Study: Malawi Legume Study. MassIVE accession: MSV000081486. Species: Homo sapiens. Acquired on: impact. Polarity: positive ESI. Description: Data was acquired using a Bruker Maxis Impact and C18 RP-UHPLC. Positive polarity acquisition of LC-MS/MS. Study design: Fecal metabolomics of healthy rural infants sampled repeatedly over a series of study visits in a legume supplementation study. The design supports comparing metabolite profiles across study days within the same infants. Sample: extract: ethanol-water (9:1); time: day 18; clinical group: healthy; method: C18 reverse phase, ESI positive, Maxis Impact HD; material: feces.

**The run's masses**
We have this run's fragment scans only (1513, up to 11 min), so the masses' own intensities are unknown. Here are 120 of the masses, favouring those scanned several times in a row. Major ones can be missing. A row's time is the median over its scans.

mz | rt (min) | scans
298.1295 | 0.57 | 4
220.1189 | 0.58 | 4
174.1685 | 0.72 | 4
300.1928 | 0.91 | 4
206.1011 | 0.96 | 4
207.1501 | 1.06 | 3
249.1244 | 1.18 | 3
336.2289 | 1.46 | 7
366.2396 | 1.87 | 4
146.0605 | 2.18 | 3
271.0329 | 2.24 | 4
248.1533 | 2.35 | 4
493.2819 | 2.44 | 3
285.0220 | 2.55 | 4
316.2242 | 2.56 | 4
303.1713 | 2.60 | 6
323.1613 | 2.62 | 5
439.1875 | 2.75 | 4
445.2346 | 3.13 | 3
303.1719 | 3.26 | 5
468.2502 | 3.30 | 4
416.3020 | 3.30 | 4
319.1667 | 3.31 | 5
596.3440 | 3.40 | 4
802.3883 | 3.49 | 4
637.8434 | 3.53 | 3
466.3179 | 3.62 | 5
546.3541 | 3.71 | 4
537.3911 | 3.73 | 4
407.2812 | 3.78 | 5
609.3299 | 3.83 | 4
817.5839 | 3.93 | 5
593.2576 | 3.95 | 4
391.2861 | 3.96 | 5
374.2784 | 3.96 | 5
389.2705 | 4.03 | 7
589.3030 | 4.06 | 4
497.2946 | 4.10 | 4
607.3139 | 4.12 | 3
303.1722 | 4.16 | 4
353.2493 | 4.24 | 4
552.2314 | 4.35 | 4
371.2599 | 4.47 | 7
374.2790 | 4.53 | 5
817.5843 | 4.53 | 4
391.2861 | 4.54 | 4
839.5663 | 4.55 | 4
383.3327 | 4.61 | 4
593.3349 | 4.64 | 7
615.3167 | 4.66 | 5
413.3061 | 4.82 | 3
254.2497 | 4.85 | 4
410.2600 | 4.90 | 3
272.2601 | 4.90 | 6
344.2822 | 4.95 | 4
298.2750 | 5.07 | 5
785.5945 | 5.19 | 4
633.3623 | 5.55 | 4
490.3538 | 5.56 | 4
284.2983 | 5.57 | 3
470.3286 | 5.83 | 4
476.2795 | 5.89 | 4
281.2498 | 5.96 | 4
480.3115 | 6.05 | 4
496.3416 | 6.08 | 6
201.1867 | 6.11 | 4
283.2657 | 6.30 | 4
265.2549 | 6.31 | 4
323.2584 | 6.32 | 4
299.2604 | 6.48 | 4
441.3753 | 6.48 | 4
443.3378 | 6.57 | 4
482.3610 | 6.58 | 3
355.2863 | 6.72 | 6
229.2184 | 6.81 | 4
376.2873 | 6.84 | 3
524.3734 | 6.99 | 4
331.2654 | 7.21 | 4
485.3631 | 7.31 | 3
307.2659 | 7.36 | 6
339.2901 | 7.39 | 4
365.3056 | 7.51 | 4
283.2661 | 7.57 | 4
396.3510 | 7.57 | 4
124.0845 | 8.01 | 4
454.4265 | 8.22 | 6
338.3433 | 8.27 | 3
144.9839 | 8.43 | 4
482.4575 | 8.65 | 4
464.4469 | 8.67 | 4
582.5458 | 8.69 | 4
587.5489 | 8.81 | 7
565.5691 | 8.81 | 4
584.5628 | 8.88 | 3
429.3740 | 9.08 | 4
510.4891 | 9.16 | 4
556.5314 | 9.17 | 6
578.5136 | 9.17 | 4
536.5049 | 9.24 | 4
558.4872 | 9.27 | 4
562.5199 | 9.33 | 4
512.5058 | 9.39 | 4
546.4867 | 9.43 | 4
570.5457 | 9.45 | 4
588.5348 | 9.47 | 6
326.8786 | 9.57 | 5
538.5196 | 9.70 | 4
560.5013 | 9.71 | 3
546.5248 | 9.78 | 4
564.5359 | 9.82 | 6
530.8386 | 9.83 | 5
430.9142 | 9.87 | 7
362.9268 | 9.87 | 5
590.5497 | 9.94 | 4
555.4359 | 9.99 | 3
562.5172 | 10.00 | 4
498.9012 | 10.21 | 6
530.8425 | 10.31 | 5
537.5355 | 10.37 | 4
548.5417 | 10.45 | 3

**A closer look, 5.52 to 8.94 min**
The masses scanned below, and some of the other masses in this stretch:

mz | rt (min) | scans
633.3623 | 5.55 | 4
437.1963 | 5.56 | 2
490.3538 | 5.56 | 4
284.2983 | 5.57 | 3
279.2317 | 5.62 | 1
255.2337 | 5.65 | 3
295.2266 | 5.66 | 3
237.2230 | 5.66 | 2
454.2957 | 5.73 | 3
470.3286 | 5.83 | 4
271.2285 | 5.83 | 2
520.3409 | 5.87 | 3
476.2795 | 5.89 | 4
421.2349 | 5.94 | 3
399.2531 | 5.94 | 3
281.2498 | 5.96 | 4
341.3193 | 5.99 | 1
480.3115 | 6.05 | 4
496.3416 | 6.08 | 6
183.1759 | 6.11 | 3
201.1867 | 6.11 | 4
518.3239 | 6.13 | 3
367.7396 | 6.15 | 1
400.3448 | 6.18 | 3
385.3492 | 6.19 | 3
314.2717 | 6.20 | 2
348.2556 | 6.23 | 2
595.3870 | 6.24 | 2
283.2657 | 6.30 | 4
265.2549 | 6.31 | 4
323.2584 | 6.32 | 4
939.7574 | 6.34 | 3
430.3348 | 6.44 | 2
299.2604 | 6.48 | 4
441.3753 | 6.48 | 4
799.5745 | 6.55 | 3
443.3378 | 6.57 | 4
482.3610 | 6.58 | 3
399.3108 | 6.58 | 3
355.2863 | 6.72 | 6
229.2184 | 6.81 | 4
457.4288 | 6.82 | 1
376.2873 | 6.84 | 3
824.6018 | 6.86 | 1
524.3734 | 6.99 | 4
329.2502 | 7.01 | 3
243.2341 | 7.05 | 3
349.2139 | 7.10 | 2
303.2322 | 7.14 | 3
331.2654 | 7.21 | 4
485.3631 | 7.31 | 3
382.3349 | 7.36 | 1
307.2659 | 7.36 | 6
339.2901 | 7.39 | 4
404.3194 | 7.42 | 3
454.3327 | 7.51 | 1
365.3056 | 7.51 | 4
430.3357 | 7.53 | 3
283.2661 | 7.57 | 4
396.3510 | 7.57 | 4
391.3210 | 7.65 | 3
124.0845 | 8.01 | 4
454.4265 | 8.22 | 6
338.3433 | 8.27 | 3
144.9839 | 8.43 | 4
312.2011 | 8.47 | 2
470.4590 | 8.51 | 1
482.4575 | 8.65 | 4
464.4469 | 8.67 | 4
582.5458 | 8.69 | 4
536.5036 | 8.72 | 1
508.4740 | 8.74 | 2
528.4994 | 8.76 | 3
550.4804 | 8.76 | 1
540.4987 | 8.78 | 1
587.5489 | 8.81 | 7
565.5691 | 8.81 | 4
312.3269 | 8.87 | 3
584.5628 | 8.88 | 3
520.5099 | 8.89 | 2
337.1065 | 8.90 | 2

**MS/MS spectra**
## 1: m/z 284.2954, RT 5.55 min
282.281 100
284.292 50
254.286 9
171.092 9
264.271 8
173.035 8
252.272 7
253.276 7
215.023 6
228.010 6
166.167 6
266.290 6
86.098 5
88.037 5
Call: Fragments with one fitting formula: 86.098 C5H12N+. Candidate ion formulas, none certain: C18H38NO+ 0.42.

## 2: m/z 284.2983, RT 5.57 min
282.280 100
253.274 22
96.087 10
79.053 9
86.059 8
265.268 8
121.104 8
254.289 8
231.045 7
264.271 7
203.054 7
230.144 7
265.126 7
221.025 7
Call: Candidate ion formulas, none certain: C18H38NO+ 0.10.

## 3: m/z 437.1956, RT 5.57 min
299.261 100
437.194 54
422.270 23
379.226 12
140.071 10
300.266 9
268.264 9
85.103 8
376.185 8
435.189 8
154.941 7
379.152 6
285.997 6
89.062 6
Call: Tentative composition C24H30NaO6+. A better scan would help confirm this. Some main peaks are unassigned, so the spectrum may be mixed.

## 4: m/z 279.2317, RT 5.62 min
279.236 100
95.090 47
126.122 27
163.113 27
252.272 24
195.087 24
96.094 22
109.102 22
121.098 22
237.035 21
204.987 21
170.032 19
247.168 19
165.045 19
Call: Composition C18H31O2+; not identified further. A better scan would help confirm this. Some main peaks are unassigned, so the spectrum may be mixed.

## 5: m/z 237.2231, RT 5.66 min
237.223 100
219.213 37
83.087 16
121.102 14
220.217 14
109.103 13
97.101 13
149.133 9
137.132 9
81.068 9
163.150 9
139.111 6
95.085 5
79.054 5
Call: Composition C16H29O+; not identified further. Confidence 0.99.
Fragment ions: 79.054 C6H7+ (loss of C10H22O) | 83.087 C6H11+ (loss of C10H18O) | 95.085 C7H11+ (loss of C9H18O) | 97.101 C7H13+ (loss of C9H16O) | 109.103 C8H13+ (loss of C8H16O) | 121.102 C9H13+ (loss of C7H16O) | 137.132 C10H17+ (loss of C6H12O) | 139.111 C9H15O+ (loss of C7H14) | 149.133 C11H17+ (loss of C5H12O) | 163.150 C12H19+ (loss of C4H10O) | 219.213 C16H27+ (loss of H2O) | 237.223 C16H29O+ precursor

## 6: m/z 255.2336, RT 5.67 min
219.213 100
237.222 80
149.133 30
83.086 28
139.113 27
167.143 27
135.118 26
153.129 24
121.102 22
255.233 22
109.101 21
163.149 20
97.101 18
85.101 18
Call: Composition C16H31O2+; not identified further. Confidence 1.00.
Fragment ions: 83.086 C6H11+ (loss of C10H20O2) | 85.101 C6H13+ (loss of C10H18O2) | 97.101 C7H13+ (loss of C9H18O2) | 109.101 C8H13+ (loss of C8H18O2) | 121.102 C9H13+ | 135.118 C10H15+ | 139.113 C9H15O+ (loss of C7H16O) | 153.129 C10H17O+ (loss of C6H14O) | 167.143 C11H19O+ (loss of C5H12O) | 219.213 C16H27+ (loss of 2 H2O) | 237.222 C16H29O+ (loss of H2O) | 255.233 C16H31O2+ precursor

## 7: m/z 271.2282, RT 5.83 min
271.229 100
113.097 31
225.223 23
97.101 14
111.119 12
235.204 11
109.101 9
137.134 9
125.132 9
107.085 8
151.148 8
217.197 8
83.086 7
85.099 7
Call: Tentative composition C16H31O3+. Confidence 0.87.
Fragment ions: 83.086 C6H11+ (loss of C10H20O3) | 97.101 C7H13+ (loss of C9H18O3) | 107.085 C8H11+ | 109.101 C8H13+ (loss of C8H18O3) | 111.119 C8H15+ (loss of C8H16O3) | 113.097 C7H13O+ (loss of C9H18O2) | 137.134 C10H17+ (loss of C6H14O3) | 151.148 C11H19+ (loss of C5H12O3) | 217.197 C16H25+ (loss of 3 H2O) | 225.223 C15H29O+ (loss of CH2O2) | 271.229 C16H31O3+ precursor

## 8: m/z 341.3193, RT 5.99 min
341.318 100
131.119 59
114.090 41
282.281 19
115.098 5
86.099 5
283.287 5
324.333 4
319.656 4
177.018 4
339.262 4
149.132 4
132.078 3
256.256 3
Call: Ion C20H41N2O2+, likely [M+H]+ of C20H40N2O2; structure open. A better scan would help confirm this. Confidence 0.83.
Fragment ions: 114.090 C6H12NO+ | 131.119 C6H15N2O+ | 149.132 C11H17+ | 282.281 C18H36NO+ (loss of C2H5NO) | 341.318 C20H41N2O2+ precursor

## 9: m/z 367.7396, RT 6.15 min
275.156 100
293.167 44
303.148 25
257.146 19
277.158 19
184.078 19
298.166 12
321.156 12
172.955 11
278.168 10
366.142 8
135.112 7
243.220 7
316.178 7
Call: Fragments with one fitting formula: 135.112 C5H15N2O2+.

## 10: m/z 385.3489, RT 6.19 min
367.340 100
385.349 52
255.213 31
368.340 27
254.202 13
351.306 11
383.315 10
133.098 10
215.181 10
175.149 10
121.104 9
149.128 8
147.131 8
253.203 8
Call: Composition C27H45O+; not identified further. Confidence 0.98.
Fragment ions: 175.149 C13H19+ | 215.181 C16H23+ (loss of C11H22O) | 255.213 C19H27+ (loss of C8H18O) | 351.306 C26H39+ | 367.340 C27H43+ (loss of H2O) | 385.349 C27H45O+ precursor

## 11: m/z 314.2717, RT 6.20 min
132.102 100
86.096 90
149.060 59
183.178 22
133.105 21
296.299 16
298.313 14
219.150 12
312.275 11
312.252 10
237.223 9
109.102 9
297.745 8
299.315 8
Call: Tentatively 2-(dodecanoylamino)-4-methylpentanoic acid, CCCCCCCCCCCC(=O)NC(CC(C)C)C(=O)O or a related isomer (C18H35NO3, [M+H]+). Confidence 0.56. Class: Carboxylic acids and derivatives.
Possible structures for C18H35NO3 [M+H]+ (probability): 0.23 2-(dodecanoylamino)-4-methylpentanoic acid, CCCCCCCCCCCC(=O)NC(CC(C)C)C(=O)O | 0.06 2-(dodecanoylamino)-3-methylpentanoic acid, CCCCCCCCCCCC(=O)NC(C(=O)O)C(C)CC | 0.04 2-(dodecanoylamino)hexanoic acid, CCCCCCCCCCCC(=O)NC(CCCC)C(=O)O | 0.67 not listed
Fragment ions: 86.096 C5H12N+ | 109.102 C8H13+ | 132.102 C6H14NO2+ (loss of C12H22O) | 237.223 C16H29O+ (loss of C2H7NO2)

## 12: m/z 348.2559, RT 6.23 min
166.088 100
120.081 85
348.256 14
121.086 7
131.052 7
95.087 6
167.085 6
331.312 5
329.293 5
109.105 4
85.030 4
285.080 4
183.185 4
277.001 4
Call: Composition C21H34NO3+; not identified further. A better scan would help confirm this. Confidence 0.92.
Fragment ions: 85.030 C4H5O2+ | 95.087 C7H11+ | 120.081 C8H10N+ | 166.088 C9H12NO2+ (loss of C12H22O) | 348.256 C21H34NO3+ precursor

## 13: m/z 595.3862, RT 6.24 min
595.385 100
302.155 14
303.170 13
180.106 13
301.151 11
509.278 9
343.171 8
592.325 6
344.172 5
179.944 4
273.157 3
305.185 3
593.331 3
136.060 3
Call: Tentative composition C33H55O9+. This spectrum alone may not be enough to confirm it.

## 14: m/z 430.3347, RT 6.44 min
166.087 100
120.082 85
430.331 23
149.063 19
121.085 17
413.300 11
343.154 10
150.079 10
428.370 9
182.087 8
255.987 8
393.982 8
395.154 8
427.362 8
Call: Composition C27H44NO3+; not identified further. Confidence 0.91.
Fragment ions: 120.082 C8H10N+ | 166.087 C9H12NO2+ | 430.331 C27H44NO3+ precursor

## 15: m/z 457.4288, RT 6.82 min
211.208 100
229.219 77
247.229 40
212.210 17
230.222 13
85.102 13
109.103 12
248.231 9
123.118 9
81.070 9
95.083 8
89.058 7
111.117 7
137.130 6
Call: Composition C28H57O4+; not identified further. Confidence 0.99.
Fragment ions: 81.070 C6H9+ | 85.102 C6H13+ | 111.117 C8H15+ | 123.118 C9H15+ | 211.208 C14H27O+ | 229.219 C14H29O2+ | 247.229 C14H31O3+

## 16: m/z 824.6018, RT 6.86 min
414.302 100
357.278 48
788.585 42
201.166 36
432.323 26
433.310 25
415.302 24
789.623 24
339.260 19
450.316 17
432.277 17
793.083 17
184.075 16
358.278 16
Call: Mass differences fit 2 H2O to 788.585.

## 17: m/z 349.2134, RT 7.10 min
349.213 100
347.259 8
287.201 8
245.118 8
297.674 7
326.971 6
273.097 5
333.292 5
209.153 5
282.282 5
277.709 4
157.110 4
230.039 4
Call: Tentative composition C22H30NaO2+. This ion alone may not settle the call.

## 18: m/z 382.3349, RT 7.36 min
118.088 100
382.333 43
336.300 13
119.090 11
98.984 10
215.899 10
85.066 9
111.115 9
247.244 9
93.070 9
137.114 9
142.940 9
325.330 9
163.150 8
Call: Ion C23H44NO3+, likely [M+H]+ of C23H43NO3; structure open. Confidence 0.92. Class: Carboxylic acids and derivatives.
Fragment ions: 85.066 C5H9O+ | 93.070 C7H9+ | 118.088 C5H12NO2+ | 163.150 C12H19+ | 247.244 C18H31+ (loss of C5H13NO3) | 382.333 C23H44NO3+ precursor

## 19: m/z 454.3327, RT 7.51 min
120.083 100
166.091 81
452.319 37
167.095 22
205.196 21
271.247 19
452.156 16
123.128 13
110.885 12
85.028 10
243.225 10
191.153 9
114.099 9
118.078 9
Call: Ion C29H44NO3+, likely [M+H]+ of C29H43NO3; structure open.

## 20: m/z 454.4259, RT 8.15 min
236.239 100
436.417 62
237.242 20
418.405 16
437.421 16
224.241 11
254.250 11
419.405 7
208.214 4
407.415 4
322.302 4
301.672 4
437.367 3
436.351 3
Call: Ion C28H56NO3+, likely [M+H]+ of C28H55NO3; structure open. Confidence 0.93.
Fragment ions: 236.239 C16H30N+ | 254.250 C16H32NO+ | 418.405 C28H52NO+ (loss of 2 H2O) | 436.417 C28H54NO2+ (loss of H2O)

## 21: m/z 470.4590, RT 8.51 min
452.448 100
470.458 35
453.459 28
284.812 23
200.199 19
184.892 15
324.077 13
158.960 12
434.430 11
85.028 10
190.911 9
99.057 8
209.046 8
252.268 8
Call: A weak lead: Cer 29:0;O2, C29H59NO3, [M+H]+. Confidence 0.57.
Fragment ions: 85.028 C4H5O2+ | 252.268 C17H34N+ | 452.448 C29H58NO2+ (loss of H2O) | 470.458 C29H60NO3+ precursor

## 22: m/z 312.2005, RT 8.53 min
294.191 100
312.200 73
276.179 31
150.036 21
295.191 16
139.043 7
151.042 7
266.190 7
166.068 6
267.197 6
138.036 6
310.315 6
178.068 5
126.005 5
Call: Mass differences fit H2O to 294.191, 2 H2O to 276.179. Candidate ion formulas, none certain: C17H30NO2S+ 0.37.

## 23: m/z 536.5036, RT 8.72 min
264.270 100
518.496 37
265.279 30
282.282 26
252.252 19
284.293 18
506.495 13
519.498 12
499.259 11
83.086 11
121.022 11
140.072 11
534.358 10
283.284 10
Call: Fragments are those of a ceramide. Mass fits Cer 18:1;O2/16:1, C34H65NO3, as [M+H]+. Double-bond positions are not determined.
Fragment ions: 83.086 C6H11+ | 140.072 C7H10NO2+ | 264.270 C18H34N+ | 282.282 C18H36NO+ | 506.495 C33H64NO2+ (loss of CH2O) | 518.496 C34H64NO2+ (loss of H2O)

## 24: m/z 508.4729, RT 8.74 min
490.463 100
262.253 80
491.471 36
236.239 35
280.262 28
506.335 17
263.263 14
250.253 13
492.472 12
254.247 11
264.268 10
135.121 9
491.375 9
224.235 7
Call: Ion C32H62NO3+, likely [M+H]+ of C32H61NO3; structure open. Confidence 0.91.
Fragment ions: 236.239 C16H30N+ | 250.253 C17H32N+ | 254.247 C16H32NO+ | 262.253 C18H32N+ | 264.268 C18H34N+ | 490.463 C32H60NO2+ (loss of H2O)

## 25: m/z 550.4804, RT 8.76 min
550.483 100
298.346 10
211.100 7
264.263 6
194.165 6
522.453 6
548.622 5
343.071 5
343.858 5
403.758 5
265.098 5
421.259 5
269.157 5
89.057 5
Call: Tentative composition C32H65NNaO4+. This ion alone may not settle the call.

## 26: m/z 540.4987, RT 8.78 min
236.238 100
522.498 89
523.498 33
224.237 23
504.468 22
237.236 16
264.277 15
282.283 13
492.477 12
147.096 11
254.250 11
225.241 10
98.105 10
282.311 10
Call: Tentative composition C33H66NO4+. Confidence 0.87.
Fragment ions: 224.237 C15H30N+ | 236.238 C16H30N+ | 254.250 C16H32NO+ | 492.477 C32H62NO2+ (loss of CH4O2)

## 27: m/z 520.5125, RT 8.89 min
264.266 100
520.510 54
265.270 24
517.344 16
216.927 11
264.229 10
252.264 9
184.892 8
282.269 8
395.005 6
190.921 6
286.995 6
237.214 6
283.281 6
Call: Composition C34H66NO2+; not identified further.

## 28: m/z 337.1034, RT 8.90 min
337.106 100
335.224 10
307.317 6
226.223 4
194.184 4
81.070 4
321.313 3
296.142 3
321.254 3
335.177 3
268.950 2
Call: Tentative composition C18H18NaO5+. A better scan would help confirm this.

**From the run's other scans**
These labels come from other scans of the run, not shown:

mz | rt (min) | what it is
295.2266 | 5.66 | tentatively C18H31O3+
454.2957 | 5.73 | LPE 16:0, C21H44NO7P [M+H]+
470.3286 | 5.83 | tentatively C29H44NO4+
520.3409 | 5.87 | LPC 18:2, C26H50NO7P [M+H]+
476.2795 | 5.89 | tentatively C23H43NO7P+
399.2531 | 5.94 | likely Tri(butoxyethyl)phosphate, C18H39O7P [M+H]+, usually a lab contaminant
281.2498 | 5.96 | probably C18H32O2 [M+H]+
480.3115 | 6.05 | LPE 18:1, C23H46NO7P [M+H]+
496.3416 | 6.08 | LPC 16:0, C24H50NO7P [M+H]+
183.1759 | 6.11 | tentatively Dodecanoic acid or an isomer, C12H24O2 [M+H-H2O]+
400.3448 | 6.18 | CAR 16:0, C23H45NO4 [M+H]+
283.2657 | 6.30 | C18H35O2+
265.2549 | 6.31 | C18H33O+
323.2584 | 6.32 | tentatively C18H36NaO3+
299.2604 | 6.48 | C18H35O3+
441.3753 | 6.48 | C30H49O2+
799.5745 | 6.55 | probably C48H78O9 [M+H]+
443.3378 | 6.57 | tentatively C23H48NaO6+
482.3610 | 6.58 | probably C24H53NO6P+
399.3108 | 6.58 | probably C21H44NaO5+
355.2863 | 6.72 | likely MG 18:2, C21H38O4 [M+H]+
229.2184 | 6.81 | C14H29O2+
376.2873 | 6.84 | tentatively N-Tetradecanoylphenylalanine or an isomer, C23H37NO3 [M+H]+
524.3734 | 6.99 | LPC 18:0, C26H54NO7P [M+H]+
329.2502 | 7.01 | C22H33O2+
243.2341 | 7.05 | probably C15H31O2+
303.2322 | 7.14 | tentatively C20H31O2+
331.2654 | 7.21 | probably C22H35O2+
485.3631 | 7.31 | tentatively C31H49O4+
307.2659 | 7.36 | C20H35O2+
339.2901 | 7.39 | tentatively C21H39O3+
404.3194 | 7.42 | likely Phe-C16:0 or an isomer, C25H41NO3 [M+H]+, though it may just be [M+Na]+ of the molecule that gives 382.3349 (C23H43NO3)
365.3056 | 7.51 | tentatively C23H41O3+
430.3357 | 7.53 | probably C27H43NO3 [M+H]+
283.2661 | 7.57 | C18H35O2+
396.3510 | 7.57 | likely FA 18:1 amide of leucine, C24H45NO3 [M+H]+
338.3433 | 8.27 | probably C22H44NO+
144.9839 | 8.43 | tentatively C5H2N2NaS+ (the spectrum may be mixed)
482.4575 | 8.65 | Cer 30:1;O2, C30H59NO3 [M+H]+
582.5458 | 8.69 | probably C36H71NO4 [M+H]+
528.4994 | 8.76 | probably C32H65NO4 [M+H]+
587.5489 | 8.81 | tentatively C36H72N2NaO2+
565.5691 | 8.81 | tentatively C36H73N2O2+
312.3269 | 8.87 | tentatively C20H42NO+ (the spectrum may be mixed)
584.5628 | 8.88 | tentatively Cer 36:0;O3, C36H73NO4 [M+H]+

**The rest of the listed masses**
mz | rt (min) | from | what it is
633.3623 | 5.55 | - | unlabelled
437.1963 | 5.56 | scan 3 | tentatively C24H30NaO6+ (the spectrum may be mixed)
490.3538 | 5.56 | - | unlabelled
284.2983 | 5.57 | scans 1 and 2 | unlabelled
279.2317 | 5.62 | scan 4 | probably C18H31O2+ (the spectrum may be mixed)
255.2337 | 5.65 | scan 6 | C16H31O2+
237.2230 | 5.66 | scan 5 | C16H29O+
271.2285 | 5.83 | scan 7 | tentatively C16H31O3+
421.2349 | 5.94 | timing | probably [M+Na]+ of the molecule that gives 399.2531 (likely Tri(butoxyethyl)phosphate), usually a lab contaminant
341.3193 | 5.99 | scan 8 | probably C20H40N2O2 [M+H]+
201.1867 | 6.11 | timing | probably [M+H]+ of the molecule that gives 183.1759 (tentatively Dodecanoic acid or an isomer)
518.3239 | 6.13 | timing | probably [M+Na]+ of the molecule that gives 496.3416 (LPC 16:0)
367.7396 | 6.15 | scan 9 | unlabelled
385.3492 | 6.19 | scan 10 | C27H45O+
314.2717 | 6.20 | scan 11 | tentatively 2-(dodecanoylamino)-4-methylpentanoic acid or an isomer, C18H35NO3 [M+H]+
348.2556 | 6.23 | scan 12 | probably C21H34NO3+
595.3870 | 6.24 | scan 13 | tentatively C33H55O9+
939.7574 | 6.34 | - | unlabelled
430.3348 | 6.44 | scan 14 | C27H44NO3+
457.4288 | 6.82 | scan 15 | C28H57O4+
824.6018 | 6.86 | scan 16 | unlabelled
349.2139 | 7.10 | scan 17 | tentatively C22H30NaO2+
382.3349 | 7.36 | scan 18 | probably C23H43NO3 [M+H]+
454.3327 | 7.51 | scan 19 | probably C29H43NO3 [M+H]+
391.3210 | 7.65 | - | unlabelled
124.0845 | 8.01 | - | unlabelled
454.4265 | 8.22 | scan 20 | probably C28H55NO3 [M+H]+
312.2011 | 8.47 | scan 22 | unlabelled
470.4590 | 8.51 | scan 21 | tentatively Cer 29:0;O2, C29H59NO3 [M+H]+
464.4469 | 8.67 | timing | probably [M+H-H2O]+ of the molecule that gives 482.4575 (Cer 30:1;O2)
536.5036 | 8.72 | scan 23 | Cer 18:1;O2/16:1, C34H65NO3 [M+H]+
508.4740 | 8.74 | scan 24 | probably C32H61NO3 [M+H]+
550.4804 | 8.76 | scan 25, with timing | probably [M+Na]+ of the molecule that gives 528.4994 (C32H65NO4)
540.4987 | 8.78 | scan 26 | tentatively C33H66NO4+
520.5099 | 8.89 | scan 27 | probably C34H66NO2+
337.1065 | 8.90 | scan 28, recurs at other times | tentatively C18H18NaO5+ (perhaps background, or a peak's tail)

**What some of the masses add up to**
- At 5.94 min, 2 masses probably come from one molecule, likely Tri(butoxyethyl)phosphate (C18H39O7P), usually a lab contaminant: 399.2531 [M+H]+ and 421.2349 [M+Na]+.
- At 6.08 min, 2 masses probably come from one molecule, LPC 16:0 (C24H50NO7P): 496.3416 [M+H]+ and 518.3239 [M+Na]+.
- At 6.11 min, 2 masses probably come from one molecule, tentatively Dodecanoic acid or an isomer (C12H24O2): 183.1759 [M+H-H2O]+ and 201.1867 [M+H]+.
- At 8.65 min, 2 masses probably come from one molecule, Cer 30:1;O2 (C30H59NO3): 482.4575 [M+H]+ and 464.4469 [M+H-H2O]+.
- At 8.76 min, 2 masses probably come from one molecule, C32H65NO4: 528.4994 [M+H]+ and 550.4804 [M+Na]+.